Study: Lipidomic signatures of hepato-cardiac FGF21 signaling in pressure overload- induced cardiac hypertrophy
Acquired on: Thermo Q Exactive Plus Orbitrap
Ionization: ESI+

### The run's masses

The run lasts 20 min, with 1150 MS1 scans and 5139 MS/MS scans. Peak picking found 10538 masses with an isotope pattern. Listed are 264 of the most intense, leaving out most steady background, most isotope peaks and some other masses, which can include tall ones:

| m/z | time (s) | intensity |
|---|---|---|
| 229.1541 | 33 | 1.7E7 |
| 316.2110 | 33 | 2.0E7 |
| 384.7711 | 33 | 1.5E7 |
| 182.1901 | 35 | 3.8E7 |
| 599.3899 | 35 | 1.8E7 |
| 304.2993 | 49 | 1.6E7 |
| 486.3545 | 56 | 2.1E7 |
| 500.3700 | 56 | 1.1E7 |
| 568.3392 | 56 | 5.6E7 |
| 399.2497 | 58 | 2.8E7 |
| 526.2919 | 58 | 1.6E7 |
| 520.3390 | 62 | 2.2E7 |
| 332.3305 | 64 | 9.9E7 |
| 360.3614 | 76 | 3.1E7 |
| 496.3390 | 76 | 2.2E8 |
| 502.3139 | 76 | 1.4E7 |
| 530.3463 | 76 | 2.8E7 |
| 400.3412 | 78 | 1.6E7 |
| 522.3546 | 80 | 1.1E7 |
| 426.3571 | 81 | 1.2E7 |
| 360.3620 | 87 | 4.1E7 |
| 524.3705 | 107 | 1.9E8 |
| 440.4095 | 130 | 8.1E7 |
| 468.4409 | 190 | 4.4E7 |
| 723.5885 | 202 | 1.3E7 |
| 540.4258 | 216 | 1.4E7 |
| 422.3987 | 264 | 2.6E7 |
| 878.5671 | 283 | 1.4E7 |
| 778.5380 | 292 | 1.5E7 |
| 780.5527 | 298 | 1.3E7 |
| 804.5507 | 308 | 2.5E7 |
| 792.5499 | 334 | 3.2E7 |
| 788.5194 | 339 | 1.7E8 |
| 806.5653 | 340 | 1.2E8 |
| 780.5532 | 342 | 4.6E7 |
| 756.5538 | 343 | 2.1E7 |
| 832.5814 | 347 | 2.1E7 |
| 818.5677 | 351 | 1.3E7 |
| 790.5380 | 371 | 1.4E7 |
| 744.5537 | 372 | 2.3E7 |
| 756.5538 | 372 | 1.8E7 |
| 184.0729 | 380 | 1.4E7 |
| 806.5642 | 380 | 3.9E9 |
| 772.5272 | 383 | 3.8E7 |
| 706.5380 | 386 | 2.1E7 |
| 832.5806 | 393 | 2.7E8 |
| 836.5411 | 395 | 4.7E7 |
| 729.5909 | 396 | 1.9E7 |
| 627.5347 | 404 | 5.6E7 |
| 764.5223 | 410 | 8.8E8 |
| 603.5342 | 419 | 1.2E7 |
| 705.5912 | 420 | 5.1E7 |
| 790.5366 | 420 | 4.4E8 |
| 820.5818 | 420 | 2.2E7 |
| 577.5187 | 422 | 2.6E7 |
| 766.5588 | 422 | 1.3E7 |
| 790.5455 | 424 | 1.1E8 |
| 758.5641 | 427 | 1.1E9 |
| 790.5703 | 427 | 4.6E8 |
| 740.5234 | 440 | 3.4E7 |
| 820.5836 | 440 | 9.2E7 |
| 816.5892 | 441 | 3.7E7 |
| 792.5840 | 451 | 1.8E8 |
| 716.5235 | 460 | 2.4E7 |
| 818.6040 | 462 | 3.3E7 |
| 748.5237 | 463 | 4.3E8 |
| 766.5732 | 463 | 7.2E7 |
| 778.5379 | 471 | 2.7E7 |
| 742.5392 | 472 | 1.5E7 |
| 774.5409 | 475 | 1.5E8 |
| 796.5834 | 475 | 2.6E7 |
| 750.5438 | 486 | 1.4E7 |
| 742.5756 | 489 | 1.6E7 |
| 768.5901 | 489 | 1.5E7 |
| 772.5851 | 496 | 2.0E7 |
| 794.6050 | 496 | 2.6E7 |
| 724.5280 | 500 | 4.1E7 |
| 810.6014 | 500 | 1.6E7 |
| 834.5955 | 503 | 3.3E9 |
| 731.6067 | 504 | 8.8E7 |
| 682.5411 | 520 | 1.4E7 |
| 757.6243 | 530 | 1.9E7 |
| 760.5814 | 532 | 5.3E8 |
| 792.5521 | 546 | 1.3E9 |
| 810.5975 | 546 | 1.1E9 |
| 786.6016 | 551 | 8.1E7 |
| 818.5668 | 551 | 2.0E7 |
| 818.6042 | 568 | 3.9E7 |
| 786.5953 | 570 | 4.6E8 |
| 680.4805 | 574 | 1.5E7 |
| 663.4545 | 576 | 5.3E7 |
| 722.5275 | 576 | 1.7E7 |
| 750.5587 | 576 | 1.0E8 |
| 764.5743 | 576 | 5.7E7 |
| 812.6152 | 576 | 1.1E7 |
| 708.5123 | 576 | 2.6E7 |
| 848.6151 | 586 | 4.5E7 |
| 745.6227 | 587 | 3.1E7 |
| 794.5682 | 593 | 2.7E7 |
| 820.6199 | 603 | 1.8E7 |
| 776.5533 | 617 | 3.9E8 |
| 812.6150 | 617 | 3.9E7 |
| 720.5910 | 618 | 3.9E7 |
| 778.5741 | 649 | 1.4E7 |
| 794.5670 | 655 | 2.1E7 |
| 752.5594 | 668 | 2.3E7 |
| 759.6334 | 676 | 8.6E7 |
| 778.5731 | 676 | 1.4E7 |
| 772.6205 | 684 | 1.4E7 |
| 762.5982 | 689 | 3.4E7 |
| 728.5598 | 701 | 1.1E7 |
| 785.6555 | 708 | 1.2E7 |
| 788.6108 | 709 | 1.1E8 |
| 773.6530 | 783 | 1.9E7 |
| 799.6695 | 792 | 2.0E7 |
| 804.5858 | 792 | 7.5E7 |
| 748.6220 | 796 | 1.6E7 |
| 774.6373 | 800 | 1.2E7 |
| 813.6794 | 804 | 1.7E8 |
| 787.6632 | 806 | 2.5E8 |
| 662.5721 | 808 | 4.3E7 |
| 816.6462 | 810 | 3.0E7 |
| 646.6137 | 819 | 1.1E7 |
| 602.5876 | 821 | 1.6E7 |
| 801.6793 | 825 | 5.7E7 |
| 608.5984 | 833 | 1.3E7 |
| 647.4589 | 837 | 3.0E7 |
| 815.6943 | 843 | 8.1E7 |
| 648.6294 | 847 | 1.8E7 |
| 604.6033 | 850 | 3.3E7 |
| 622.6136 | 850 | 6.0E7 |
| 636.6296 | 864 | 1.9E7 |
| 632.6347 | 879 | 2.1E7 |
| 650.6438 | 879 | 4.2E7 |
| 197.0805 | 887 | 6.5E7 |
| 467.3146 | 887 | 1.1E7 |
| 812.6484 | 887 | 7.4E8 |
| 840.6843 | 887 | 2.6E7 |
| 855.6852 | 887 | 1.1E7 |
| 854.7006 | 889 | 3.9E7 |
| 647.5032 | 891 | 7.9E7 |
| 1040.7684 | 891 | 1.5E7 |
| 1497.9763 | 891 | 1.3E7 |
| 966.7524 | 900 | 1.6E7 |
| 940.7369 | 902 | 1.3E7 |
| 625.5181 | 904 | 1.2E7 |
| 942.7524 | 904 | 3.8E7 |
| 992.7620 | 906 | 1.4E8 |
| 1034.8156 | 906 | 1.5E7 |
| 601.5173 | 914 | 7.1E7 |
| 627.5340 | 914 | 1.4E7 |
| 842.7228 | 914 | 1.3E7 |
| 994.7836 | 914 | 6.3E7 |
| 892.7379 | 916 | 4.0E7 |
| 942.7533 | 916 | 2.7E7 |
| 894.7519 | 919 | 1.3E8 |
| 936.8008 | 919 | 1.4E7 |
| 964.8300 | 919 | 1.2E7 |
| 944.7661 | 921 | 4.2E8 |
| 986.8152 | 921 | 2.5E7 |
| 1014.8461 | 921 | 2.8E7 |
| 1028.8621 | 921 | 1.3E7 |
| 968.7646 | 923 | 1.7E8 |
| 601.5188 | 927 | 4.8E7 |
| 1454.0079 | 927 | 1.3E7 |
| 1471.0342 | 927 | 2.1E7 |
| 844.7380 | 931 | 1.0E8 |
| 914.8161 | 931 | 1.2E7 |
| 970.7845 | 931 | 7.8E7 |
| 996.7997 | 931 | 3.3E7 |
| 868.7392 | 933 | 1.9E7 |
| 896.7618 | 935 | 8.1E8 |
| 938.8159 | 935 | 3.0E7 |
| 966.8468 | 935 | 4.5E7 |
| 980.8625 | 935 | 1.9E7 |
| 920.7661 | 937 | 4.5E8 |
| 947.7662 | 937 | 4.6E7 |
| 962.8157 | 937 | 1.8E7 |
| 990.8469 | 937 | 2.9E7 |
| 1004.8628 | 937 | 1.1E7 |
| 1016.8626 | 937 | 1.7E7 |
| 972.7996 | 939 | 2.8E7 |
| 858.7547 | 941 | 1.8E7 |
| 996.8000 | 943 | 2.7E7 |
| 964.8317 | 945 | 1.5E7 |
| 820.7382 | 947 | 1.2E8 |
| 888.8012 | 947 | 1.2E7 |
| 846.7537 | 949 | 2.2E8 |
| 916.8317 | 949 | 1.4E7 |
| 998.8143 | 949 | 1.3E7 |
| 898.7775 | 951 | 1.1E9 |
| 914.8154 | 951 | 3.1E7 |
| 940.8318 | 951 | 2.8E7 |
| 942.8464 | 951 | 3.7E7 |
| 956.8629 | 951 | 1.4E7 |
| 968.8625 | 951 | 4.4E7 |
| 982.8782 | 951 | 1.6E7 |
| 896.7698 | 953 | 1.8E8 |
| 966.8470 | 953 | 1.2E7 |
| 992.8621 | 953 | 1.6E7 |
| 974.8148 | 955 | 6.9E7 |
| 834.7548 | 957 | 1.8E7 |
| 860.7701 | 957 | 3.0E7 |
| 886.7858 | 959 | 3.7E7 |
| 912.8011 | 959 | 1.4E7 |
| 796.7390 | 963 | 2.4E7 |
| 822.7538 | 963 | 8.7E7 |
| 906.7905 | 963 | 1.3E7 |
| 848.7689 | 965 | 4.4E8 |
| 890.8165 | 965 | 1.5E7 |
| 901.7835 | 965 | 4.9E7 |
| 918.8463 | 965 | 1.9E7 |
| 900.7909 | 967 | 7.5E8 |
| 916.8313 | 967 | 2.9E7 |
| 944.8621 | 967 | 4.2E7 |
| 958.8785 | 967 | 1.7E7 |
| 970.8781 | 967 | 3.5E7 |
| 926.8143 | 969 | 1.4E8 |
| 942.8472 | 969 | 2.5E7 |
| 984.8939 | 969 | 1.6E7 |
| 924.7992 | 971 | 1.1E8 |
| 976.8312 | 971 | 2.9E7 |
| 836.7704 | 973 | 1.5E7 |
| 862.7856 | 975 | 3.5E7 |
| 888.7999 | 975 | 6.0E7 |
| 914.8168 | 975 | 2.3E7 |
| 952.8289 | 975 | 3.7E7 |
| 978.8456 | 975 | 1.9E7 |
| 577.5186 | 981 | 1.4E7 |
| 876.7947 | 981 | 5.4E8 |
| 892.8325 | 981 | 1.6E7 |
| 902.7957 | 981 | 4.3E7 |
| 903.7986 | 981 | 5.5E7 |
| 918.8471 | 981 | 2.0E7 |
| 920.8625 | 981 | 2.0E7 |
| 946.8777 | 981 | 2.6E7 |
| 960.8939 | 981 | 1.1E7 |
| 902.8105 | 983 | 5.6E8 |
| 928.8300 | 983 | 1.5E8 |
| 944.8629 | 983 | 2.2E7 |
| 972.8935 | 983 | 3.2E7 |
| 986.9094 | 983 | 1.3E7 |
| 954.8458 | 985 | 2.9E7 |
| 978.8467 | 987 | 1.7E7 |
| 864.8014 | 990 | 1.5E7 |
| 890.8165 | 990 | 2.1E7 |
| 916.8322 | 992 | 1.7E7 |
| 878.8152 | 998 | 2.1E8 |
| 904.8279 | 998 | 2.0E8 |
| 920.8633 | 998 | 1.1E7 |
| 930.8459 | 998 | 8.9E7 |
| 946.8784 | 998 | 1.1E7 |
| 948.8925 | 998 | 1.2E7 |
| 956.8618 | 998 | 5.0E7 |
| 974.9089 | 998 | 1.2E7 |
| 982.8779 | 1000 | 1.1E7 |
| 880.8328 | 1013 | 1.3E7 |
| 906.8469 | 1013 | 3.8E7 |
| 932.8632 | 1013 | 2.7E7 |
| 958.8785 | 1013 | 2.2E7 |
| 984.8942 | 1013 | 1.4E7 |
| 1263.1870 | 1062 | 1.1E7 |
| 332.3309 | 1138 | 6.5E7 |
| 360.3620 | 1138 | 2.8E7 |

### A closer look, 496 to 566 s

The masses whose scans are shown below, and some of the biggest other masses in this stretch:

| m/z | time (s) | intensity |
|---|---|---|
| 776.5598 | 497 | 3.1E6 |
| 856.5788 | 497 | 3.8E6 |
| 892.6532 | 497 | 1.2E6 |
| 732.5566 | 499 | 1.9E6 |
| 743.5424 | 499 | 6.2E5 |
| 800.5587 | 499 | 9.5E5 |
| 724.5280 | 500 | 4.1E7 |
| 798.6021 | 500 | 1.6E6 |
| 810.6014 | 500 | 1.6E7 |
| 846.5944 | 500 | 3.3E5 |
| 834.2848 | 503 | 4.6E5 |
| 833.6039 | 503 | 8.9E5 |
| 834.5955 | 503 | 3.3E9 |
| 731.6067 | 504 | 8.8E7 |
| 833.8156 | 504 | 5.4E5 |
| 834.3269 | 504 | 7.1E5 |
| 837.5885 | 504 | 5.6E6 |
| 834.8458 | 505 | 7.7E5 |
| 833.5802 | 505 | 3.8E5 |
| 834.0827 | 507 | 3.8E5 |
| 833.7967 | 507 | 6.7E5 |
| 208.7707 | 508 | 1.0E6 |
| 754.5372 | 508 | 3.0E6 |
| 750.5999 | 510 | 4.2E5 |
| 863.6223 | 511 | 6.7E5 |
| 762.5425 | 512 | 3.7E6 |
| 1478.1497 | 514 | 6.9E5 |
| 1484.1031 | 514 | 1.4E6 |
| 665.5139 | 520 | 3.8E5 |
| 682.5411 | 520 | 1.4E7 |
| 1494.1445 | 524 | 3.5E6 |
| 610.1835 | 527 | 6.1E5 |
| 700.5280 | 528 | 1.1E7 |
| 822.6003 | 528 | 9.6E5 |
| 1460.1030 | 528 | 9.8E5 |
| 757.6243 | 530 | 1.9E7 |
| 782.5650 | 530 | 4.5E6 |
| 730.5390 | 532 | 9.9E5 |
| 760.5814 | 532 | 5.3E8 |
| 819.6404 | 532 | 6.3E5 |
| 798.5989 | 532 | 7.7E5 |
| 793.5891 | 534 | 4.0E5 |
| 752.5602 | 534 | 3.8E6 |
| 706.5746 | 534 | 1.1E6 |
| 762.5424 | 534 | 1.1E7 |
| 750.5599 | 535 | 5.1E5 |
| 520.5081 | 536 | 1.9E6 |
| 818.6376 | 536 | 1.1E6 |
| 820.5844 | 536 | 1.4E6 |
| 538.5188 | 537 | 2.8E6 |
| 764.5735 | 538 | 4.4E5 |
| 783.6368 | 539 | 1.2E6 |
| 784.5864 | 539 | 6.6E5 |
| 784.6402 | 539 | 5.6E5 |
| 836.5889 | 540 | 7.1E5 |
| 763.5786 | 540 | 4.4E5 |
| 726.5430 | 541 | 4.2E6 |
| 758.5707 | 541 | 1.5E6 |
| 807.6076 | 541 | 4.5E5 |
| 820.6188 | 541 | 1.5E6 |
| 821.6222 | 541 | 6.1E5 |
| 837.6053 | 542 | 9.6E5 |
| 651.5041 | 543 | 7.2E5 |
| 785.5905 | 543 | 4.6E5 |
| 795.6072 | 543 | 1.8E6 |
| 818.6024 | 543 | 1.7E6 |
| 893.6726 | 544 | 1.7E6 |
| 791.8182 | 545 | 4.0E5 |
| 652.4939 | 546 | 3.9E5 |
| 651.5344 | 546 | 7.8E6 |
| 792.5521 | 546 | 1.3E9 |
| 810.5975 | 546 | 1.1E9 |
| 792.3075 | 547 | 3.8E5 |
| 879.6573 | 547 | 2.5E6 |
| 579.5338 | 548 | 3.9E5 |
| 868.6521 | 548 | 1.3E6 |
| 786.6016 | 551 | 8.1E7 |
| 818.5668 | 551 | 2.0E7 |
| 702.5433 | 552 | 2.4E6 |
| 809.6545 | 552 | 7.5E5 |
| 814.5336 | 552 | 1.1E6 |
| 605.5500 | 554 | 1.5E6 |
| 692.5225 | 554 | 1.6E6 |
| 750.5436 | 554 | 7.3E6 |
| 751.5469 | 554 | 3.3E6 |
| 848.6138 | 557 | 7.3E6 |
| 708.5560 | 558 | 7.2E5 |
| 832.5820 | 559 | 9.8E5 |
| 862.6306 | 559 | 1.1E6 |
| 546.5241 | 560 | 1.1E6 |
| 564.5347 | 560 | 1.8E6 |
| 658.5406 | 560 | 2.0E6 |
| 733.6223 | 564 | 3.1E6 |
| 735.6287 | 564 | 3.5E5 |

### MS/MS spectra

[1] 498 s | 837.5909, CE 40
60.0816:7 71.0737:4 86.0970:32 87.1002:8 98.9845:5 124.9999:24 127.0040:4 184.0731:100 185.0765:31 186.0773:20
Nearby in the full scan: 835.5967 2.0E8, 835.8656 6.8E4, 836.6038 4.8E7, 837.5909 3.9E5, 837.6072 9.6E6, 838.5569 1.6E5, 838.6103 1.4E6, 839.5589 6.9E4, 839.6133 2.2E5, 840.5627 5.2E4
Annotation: Low-mass fragments fit 86.0970 C5H12N+, 60.0816 C3H10N+. The spectrum may be mixed.

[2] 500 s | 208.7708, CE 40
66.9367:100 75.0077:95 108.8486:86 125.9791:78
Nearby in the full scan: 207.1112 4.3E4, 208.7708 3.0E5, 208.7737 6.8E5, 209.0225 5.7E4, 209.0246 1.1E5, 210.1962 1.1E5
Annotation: Likely inorganic or metal-containing ion. Estimated probability 0.65.

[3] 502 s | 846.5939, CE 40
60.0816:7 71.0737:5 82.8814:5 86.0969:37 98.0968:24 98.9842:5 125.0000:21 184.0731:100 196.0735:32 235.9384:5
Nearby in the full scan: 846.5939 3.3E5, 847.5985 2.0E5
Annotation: Likely formula C49H84NO8P ([M+H]+, ion C49H85NO8P+). Estimated probability 0.79.
Annotated peaks: 196.0735 C6H15NO4P+; 184.0731 C5H15NO4P+; 125.0000 C2H6O4P+; 98.9842 H4O4P+; 98.0968 C6H12N+; 86.0969 C5H12N+; 60.0816 C3H10N+

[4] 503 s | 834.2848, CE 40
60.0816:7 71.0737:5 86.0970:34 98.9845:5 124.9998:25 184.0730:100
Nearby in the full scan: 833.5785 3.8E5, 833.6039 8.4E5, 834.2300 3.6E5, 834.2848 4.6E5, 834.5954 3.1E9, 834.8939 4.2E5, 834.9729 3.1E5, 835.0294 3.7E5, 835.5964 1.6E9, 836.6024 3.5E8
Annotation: Low-mass fragments fit 86.0970 C5H12N+, 60.0816 C3H10N+. The spectrum may be mixed.

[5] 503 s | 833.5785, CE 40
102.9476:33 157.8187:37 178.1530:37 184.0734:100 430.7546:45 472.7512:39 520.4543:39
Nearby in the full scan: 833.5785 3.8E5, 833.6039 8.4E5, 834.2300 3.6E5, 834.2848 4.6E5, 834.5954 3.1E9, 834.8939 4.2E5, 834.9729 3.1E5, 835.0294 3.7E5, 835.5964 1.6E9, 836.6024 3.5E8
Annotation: Ion formula probably C47H82N2O8P+. The spectrum may be mixed.

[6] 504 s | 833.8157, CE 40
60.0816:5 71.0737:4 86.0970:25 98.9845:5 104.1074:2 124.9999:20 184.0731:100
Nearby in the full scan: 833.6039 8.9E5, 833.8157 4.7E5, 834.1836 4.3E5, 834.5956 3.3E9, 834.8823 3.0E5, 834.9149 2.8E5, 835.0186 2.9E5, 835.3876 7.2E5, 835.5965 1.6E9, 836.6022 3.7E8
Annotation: Low-mass fragments fit 86.0970 C5H12N+, 60.0816 C3H10N+. The spectrum may be mixed.

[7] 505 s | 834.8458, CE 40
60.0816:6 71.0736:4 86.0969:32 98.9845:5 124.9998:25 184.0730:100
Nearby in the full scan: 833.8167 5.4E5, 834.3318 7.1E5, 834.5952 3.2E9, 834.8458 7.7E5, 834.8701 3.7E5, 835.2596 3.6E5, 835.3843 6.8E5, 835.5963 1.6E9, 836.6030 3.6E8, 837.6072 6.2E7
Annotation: Low-mass fragments fit 86.0969 C5H12N+, 60.0816 C3H10N+. The spectrum may be mixed.

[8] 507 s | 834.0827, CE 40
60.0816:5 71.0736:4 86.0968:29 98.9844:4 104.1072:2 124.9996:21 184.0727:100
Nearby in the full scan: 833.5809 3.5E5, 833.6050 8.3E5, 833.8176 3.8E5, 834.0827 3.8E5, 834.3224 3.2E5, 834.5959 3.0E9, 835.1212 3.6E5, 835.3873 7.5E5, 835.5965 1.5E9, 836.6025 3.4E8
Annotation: Low-mass fragments fit 86.0968 C5H12N+, 60.0816 C3H10N+. The spectrum may be mixed.

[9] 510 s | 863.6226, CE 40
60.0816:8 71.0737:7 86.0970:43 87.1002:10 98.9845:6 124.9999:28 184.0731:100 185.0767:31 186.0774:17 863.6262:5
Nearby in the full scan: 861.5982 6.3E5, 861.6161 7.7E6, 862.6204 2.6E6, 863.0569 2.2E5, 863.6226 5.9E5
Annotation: Ion formula probably C49H88N2O8P+. This ion alone may not settle the call. Estimated probability 0.78.
Annotated peaks: 863.6262 C49H88N2O8P+ (precursor); 184.0731 C5H15NO4P+; 124.9999 C2H6O4P+; 98.9845 H4O4P+; 86.0970 C5H12N+; 60.0816 C3H10N+

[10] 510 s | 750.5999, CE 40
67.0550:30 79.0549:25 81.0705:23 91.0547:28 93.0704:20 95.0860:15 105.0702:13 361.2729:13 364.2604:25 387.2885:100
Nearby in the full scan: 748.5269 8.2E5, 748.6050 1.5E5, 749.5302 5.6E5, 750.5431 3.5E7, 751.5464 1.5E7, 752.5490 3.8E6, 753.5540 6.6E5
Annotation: Ranked ion formulas (unconfirmed): C41H85NO8P+, score 0.68; C48H80NO5+, score 0.30. The first would be C41H84NO8P as [M+H]+. Assuming C41H85NO8P+: peaks explained: 387.2885 C25H39O3+, 364.2604 C18H39NO4P+, 361.2729 C23H37O3+, 105.0702 C8H9+, 95.0860 C7H11+, 93.0704 C7H9+, 91.0547 C7H7+, 81.0705 C6H9+, 79.0549 C6H7+, 67.0550 C5H7+. The spectrum may be mixed.

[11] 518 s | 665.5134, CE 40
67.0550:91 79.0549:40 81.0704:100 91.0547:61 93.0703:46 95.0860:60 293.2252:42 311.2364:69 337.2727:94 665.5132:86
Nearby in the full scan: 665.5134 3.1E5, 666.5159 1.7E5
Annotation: Likely formula C43H68O5 ([M+H]+, ion C43H69O5+). Estimated probability 0.80. Class: Glycerolipids.
Annotated peaks: 665.5132 C43H69O5+ (precursor); 311.2364 C22H31O+; 95.0860 C7H11+; 93.0703 C7H9+; 91.0547 C7H7+; 81.0704 C6H9+; 79.0549 C6H7+; 67.0550 C5H7+

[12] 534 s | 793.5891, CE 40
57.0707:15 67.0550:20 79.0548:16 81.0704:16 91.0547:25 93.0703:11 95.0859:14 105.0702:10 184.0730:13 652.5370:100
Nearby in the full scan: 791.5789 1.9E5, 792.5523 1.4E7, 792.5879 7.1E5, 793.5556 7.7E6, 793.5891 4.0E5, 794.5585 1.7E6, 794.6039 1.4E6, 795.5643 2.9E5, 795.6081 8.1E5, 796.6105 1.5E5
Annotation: Likely the lipid PC O-38:6 (C46H82NO7P, [M+H]+). The selected precursor is its M+1 isotope peak. Estimated probability 0.84. The spectrum may be mixed.

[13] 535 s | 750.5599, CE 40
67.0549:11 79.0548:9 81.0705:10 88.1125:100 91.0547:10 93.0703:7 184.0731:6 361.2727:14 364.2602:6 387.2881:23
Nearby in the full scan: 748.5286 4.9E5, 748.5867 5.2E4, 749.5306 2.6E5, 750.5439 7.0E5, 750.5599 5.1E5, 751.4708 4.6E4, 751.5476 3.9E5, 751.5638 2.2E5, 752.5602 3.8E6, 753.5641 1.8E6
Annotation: Low-mass fragments fit 93.0703 C7H9+, 91.0547 C7H7+, 88.1125 C5H14N+, 81.0705 C6H9+, 79.0548 C6H7+, 67.0549 C5H7+. The spectrum may be mixed.

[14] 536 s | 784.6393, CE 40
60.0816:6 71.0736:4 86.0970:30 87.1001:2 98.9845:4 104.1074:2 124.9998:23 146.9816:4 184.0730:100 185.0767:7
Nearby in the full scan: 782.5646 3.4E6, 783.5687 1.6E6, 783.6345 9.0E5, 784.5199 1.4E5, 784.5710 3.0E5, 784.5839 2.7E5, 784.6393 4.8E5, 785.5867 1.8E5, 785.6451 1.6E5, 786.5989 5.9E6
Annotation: Likely the lipid SM 40:3;O2 (C45H87N2O6P, [M+H]+). The selected precursor is its M+1 isotope peak. Estimated probability 0.85. The spectrum may be mixed.

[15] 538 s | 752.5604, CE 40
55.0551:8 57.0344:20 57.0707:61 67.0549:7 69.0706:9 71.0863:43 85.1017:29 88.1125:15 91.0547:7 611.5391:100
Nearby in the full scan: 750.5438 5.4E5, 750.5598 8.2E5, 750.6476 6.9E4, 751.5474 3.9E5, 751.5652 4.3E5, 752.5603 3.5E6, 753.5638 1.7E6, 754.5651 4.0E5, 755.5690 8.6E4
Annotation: Likely the lipid PE O-38:5 (C43H78NO7P, [M+H]+). Estimated probability 0.78.
Annotated peaks: 611.5391 C41H71O3+ loss of C2H8NO4P; 91.0547 C7H7+; 88.1125 C5H14N+; 85.1017 C6H13+; 71.0863 C5H11+; 69.0706 C5H9+; 67.0549 C5H7+; 57.0707 C4H9+; 57.0344 C3H5O+; 55.0551 C4H7+

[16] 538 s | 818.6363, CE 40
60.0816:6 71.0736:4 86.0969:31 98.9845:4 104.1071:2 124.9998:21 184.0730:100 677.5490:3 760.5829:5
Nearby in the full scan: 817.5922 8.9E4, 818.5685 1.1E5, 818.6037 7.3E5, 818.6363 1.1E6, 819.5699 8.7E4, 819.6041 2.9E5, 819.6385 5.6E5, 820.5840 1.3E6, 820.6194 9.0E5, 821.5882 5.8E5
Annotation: Low-mass fragments fit 86.0969 C5H12N+, 60.0816 C3H10N+.

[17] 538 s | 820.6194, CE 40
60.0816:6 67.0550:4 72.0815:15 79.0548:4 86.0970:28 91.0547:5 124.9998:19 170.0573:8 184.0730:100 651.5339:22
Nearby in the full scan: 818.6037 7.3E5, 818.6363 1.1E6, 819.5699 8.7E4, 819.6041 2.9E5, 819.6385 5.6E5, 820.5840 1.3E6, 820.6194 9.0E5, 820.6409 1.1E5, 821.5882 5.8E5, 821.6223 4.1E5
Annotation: Likely the lipid PC O-40:6 (C48H86NO7P, [M+H]+). Estimated probability 0.73. The spectrum may be mixed.
Annotated peaks: 184.0730 C5H15NO4P+; 170.0573 C4H13NO4P+; 124.9998 C2H6O4P+; 91.0547 C7H7+; 86.0970 C5H12N+; 72.0815 C4H10N+; 67.0550 C5H7+; 60.0816 C3H10N+

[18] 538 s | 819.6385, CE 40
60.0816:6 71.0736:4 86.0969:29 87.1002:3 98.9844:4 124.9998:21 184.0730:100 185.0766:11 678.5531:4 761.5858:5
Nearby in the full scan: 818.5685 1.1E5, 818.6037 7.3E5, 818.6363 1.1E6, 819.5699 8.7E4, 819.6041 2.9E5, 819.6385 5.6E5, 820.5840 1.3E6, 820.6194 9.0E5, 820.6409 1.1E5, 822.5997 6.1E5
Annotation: Low-mass fragments fit 86.0969 C5H12N+, 60.0816 C3H10N+.

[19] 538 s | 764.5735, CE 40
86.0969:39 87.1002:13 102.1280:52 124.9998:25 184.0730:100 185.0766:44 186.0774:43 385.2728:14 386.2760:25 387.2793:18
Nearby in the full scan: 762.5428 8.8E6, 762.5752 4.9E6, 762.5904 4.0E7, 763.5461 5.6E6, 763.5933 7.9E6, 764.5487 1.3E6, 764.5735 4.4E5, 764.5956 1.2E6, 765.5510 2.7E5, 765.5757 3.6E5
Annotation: Low-mass fragments fit 102.1280 C6H16N+, 86.0969 C5H12N+. The spectrum may be mixed.

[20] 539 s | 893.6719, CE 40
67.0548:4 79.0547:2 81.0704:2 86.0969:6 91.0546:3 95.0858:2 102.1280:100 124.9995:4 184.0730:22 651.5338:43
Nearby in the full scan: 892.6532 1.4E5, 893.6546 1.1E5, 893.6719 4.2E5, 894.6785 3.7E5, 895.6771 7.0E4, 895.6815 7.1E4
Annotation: Ion formula probably C51H94N2O8P+.
Annotated peaks: 184.0730 C5H15NO4P+; 102.1280 C6H16N+; 86.0969 C5H12N+

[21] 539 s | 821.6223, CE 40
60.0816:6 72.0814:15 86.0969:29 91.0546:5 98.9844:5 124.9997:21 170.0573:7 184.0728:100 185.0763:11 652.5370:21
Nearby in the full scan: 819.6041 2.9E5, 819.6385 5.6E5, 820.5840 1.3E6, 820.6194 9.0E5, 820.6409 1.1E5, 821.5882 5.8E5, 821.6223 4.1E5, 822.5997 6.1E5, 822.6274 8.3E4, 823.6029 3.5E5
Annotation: Likely the lipid PC O-40:6 (C48H86NO7P, [M+H]+). The selected precursor is its M+1 isotope peak. Estimated probability 0.70. The spectrum may be mixed.

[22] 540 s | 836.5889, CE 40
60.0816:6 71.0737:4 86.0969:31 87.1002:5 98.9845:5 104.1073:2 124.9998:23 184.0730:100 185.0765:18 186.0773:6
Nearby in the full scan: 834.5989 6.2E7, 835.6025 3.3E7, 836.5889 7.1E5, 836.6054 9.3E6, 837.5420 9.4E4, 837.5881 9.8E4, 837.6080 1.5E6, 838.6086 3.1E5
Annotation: Low-mass fragments fit 86.0969 C5H12N+, 60.0816 C3H10N+. The spectrum may be mixed.

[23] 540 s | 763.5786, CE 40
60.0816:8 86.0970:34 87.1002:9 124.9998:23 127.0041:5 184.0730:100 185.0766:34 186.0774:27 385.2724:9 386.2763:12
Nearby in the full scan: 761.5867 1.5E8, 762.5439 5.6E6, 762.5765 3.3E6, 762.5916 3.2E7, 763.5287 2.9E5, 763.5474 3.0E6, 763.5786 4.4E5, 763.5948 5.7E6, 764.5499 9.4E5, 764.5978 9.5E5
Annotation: Low-mass fragments fit 86.0970 C5H12N+, 60.0816 C3H10N+. The spectrum may be mixed.

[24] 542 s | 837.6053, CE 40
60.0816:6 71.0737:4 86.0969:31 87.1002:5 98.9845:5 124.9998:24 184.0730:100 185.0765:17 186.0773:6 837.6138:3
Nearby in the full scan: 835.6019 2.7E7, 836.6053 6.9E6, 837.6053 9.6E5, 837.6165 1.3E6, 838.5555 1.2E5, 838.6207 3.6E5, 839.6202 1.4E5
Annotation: Ion formula probably C47H86N2O8P+. This ion alone may not settle the call. Estimated probability 0.78. The spectrum may be mixed.
Annotated peaks: 837.6138 C47H86N2O8P+ (precursor); 184.0730 C5H15NO4P+; 124.9998 C2H6O4P+; 98.9845 H4O4P+; 86.0969 C5H12N+; 60.0816 C3H10N+

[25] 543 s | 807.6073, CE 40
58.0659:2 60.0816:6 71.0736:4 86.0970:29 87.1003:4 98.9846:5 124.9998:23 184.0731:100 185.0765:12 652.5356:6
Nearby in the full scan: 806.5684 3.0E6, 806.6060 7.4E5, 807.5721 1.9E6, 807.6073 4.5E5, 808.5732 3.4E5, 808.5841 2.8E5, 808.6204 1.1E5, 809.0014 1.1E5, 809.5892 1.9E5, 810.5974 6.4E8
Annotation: Ion formula probably C47H85NO7P+. The spectrum may be mixed.

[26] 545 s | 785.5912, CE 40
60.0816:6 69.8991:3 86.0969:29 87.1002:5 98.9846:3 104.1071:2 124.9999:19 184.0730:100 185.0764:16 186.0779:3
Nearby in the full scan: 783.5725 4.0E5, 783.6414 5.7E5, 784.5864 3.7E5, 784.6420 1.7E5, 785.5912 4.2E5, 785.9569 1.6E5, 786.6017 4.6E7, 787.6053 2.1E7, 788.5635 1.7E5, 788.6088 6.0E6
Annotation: Low-mass fragments fit 86.0969 C5H12N+, 60.0816 C3H10N+.

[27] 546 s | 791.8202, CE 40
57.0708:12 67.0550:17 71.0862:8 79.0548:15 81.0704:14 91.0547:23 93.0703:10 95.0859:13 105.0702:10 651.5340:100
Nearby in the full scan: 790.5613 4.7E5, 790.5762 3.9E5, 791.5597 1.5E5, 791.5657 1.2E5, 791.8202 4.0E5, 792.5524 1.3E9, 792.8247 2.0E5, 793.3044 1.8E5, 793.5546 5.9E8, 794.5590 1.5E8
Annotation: Low-mass fragments fit 105.0702 C8H9+, 95.0859 C7H11+, 93.0703 C7H9+, 91.0547 C7H7+, 81.0704 C6H9+, 79.0548 C6H7+, 71.0862 C5H11+, 67.0550 C5H7+, 57.0708 C4H9+.

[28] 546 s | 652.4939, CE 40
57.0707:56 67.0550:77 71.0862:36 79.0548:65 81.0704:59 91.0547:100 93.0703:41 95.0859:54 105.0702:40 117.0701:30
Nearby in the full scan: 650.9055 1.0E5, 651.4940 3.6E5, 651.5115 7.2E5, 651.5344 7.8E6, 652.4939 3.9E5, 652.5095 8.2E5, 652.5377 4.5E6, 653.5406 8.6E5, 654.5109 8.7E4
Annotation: Ranked ion formulas (unconfirmed): C41H66NO5+, score 0.60. Assuming C41H66NO5+: assigned ions: 117.0701 C9H9+, 105.0702 C8H9+, 95.0859 C7H11+, 93.0703 C7H9+, 91.0547 C7H7+, 81.0704 C6H9+, 79.0548 C6H7+, 71.0862 C5H11+, 67.0550 C5H7+, 57.0707 C4H9+. The spectrum may be mixed.

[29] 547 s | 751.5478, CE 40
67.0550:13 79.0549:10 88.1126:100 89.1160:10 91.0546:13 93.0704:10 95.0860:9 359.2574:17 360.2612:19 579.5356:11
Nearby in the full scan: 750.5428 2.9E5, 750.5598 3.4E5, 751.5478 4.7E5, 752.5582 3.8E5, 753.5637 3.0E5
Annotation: Ion formula probably C43H77NO7P+. The selected precursor is its M+1 isotope peak. Estimated probability 0.88.

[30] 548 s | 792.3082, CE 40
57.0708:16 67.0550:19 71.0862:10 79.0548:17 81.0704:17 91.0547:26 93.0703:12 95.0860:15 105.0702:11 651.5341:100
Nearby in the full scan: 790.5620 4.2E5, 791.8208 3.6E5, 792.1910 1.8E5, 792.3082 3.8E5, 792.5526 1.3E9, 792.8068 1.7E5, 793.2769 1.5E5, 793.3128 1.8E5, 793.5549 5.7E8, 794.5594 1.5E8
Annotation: Low-mass fragments fit 105.0702 C8H9+, 95.0860 C7H11+, 93.0703 C7H9+, 91.0547 C7H7+, 81.0704 C6H9+, 79.0548 C6H7+, 71.0862 C5H11+, 67.0550 C5H7+, 57.0708 C4H9+. The spectrum may be mixed.

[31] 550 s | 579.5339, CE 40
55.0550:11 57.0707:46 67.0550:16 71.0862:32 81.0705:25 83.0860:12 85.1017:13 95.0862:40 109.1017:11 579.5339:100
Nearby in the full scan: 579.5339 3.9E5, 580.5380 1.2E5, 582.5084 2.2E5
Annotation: Likely formula C37H72O5 ([M+H-H2O]+, ion C37H71O4+). Estimated probability 0.84.
Annotated peaks: 579.5339 C37H71O4+ (precursor); 109.1017 C8H13+; 95.0862 C7H11+; 85.1017 C6H13+; 83.0860 C6H11+; 81.0705 C6H9+; 71.0862 C5H11+; 67.0550 C5H7+; 57.0707 C4H9+; 55.0550 C4H7+

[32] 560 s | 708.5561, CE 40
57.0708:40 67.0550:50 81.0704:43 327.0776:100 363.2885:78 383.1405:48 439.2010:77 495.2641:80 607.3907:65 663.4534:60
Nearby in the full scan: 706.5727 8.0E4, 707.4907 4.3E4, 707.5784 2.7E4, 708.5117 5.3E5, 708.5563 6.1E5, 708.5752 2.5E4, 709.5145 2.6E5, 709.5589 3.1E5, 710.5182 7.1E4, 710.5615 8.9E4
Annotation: The ion is C45H74NO5+. Estimated probability 0.95.
Annotated peaks: 363.2885 C23H39O3+; 81.0704 C6H9+; 67.0550 C5H7+; 57.0708 C4H9+

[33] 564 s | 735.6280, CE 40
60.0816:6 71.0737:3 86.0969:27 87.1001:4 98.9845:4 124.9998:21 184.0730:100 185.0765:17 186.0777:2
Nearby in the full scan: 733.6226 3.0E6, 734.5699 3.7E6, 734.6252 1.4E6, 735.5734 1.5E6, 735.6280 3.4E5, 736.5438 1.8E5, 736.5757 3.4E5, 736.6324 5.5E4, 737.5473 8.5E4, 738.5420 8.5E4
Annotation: Likely the lipid SM 36:0;O2 (C41H85N2O6P, [M+H]+). The selected precursor is its M+2 isotope peak. Estimated probability 0.83. The spectrum may be mixed.

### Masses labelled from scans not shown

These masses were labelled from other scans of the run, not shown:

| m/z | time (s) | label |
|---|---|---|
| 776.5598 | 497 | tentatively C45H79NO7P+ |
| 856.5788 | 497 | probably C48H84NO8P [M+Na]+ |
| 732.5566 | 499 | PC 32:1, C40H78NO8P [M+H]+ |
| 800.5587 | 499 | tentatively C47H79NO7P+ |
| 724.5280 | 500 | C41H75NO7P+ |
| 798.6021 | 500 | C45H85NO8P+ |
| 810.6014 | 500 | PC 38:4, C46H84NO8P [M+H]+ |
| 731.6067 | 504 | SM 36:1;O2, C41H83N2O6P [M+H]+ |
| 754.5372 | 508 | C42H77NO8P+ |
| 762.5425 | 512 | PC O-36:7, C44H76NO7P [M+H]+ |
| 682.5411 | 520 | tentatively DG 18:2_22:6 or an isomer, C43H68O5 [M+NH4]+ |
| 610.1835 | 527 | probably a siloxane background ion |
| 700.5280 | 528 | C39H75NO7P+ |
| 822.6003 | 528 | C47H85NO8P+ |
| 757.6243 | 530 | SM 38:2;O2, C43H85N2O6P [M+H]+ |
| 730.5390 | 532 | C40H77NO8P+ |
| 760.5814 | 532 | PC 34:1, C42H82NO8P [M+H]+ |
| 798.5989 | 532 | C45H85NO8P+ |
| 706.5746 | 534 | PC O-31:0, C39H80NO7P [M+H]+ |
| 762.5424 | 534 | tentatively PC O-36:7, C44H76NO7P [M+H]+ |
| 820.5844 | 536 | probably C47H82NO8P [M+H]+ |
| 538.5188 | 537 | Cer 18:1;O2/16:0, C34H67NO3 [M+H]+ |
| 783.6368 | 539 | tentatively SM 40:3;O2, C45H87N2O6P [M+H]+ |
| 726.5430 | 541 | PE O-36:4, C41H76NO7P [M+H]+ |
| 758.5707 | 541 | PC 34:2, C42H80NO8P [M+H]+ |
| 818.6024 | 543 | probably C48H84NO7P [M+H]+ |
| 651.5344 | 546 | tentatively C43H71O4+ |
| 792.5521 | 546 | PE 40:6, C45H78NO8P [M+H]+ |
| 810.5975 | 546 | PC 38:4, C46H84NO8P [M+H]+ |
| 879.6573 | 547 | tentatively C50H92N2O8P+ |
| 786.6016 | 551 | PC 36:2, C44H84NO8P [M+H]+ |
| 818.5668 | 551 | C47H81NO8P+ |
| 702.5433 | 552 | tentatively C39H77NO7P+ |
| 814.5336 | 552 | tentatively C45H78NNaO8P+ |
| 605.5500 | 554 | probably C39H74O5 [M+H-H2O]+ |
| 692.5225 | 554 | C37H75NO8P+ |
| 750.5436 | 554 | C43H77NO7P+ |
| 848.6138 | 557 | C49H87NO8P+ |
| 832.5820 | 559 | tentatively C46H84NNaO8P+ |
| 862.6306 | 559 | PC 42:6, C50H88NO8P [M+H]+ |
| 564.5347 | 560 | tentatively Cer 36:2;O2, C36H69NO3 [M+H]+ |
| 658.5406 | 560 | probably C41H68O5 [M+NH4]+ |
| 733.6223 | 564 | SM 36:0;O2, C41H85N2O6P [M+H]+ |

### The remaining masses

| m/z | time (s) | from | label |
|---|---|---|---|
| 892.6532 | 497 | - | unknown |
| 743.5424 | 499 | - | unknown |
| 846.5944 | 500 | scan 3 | probably C49H84NO8P [M+H]+ |
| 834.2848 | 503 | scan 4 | unknown |
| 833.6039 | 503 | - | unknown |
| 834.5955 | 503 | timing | probably [M+H]+ of the molecule that gives 856.5788 (C48H84NO8P) |
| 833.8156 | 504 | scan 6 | unknown |
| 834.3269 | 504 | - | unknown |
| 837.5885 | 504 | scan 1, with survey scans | probably an isotope peak of 834.5955 |
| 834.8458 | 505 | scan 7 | unknown |
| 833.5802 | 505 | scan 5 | tentatively C47H82N2O8P+ (the spectrum may be mixed) |
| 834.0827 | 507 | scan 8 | unknown |
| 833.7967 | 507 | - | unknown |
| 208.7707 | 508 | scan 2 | probably an inorganic or metal-containing ion |
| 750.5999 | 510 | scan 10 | unknown |
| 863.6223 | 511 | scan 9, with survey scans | probably an isotope peak of 860.6128, and not the ion that its scan alone suggests |
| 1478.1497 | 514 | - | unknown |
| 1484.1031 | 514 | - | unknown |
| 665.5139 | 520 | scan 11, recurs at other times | probably C43H68O5 [M+H]+ (perhaps background, or a peak's tail) |
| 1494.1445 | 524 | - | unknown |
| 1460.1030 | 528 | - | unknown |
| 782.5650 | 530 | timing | probably [M+Na]+ of the molecule that gives 760.5814 (PC 34:1) |
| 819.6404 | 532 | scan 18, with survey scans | probably an isotope peak of 818.6376 |
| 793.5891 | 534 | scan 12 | perhaps an isotope peak of C46H83NO7P+ |
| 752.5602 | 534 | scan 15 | likely PE O-38:5, C43H78NO7P [M+H]+ |
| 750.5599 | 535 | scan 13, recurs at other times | unknown (perhaps background, or a peak's tail) |
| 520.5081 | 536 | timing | probably [M+H-H2O]+ of the molecule that gives 538.5188 (Cer 18:1;O2/16:0) |
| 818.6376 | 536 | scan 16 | unknown |
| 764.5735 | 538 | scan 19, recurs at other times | unknown (perhaps background, or a peak's tail) |
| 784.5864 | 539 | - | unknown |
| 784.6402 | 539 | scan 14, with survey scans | probably an isotope peak of 783.6368 |
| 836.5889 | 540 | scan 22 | unknown |
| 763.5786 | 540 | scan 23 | unknown |
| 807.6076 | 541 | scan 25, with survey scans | probably an isotope peak of 806.6051 |
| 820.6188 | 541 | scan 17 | likely PC O-40:6, C48H86NO7P [M+H]+ (the spectrum may be mixed) |
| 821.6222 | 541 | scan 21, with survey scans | probably an isotope peak of 820.6188 |
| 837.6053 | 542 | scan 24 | tentatively C47H86N2O8P+ (the spectrum may be mixed) |
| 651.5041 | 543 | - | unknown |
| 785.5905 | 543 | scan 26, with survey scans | probably an isotope peak of 784.5864 |
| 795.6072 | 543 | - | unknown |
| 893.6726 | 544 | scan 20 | tentatively C51H94N2O8P+ |
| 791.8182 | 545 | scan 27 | unknown |
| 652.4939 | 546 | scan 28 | unknown |
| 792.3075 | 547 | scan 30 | unknown |
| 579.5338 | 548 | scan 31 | probably C37H72O5 [M+H-H2O]+ |
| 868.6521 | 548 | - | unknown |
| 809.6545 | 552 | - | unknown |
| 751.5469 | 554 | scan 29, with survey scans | probably an isotope peak of 750.5436 |
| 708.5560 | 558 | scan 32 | C45H74NO5+ |
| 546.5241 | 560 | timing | probably [M+H-H2O]+ of the molecule that gives 564.5347 (tentatively Cer 36:2;O2) |
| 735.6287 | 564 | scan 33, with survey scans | probably an isotope peak of 733.6223 |

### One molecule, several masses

- At 497 s, 2 masses probably come from one molecule, C48H84NO8P: 856.5788 [M+Na]+ and 834.5955 [M+H]+.
- At 532 s, 2 masses probably come from one molecule, PC 34:1 (C42H82NO8P): 760.5814 [M+H]+ and 782.5650 [M+Na]+.
- At 537 s, 2 masses probably come from one molecule, Cer 18:1;O2/16:0 (C34H67NO3): 538.5188 [M+H]+ and 520.5081 [M+H-H2O]+.
- At 560 s, 2 masses probably come from one molecule, tentatively Cer 36:2;O2 (C36H69NO3): 564.5347 [M+H]+ and 546.5241 [M+H-H2O]+.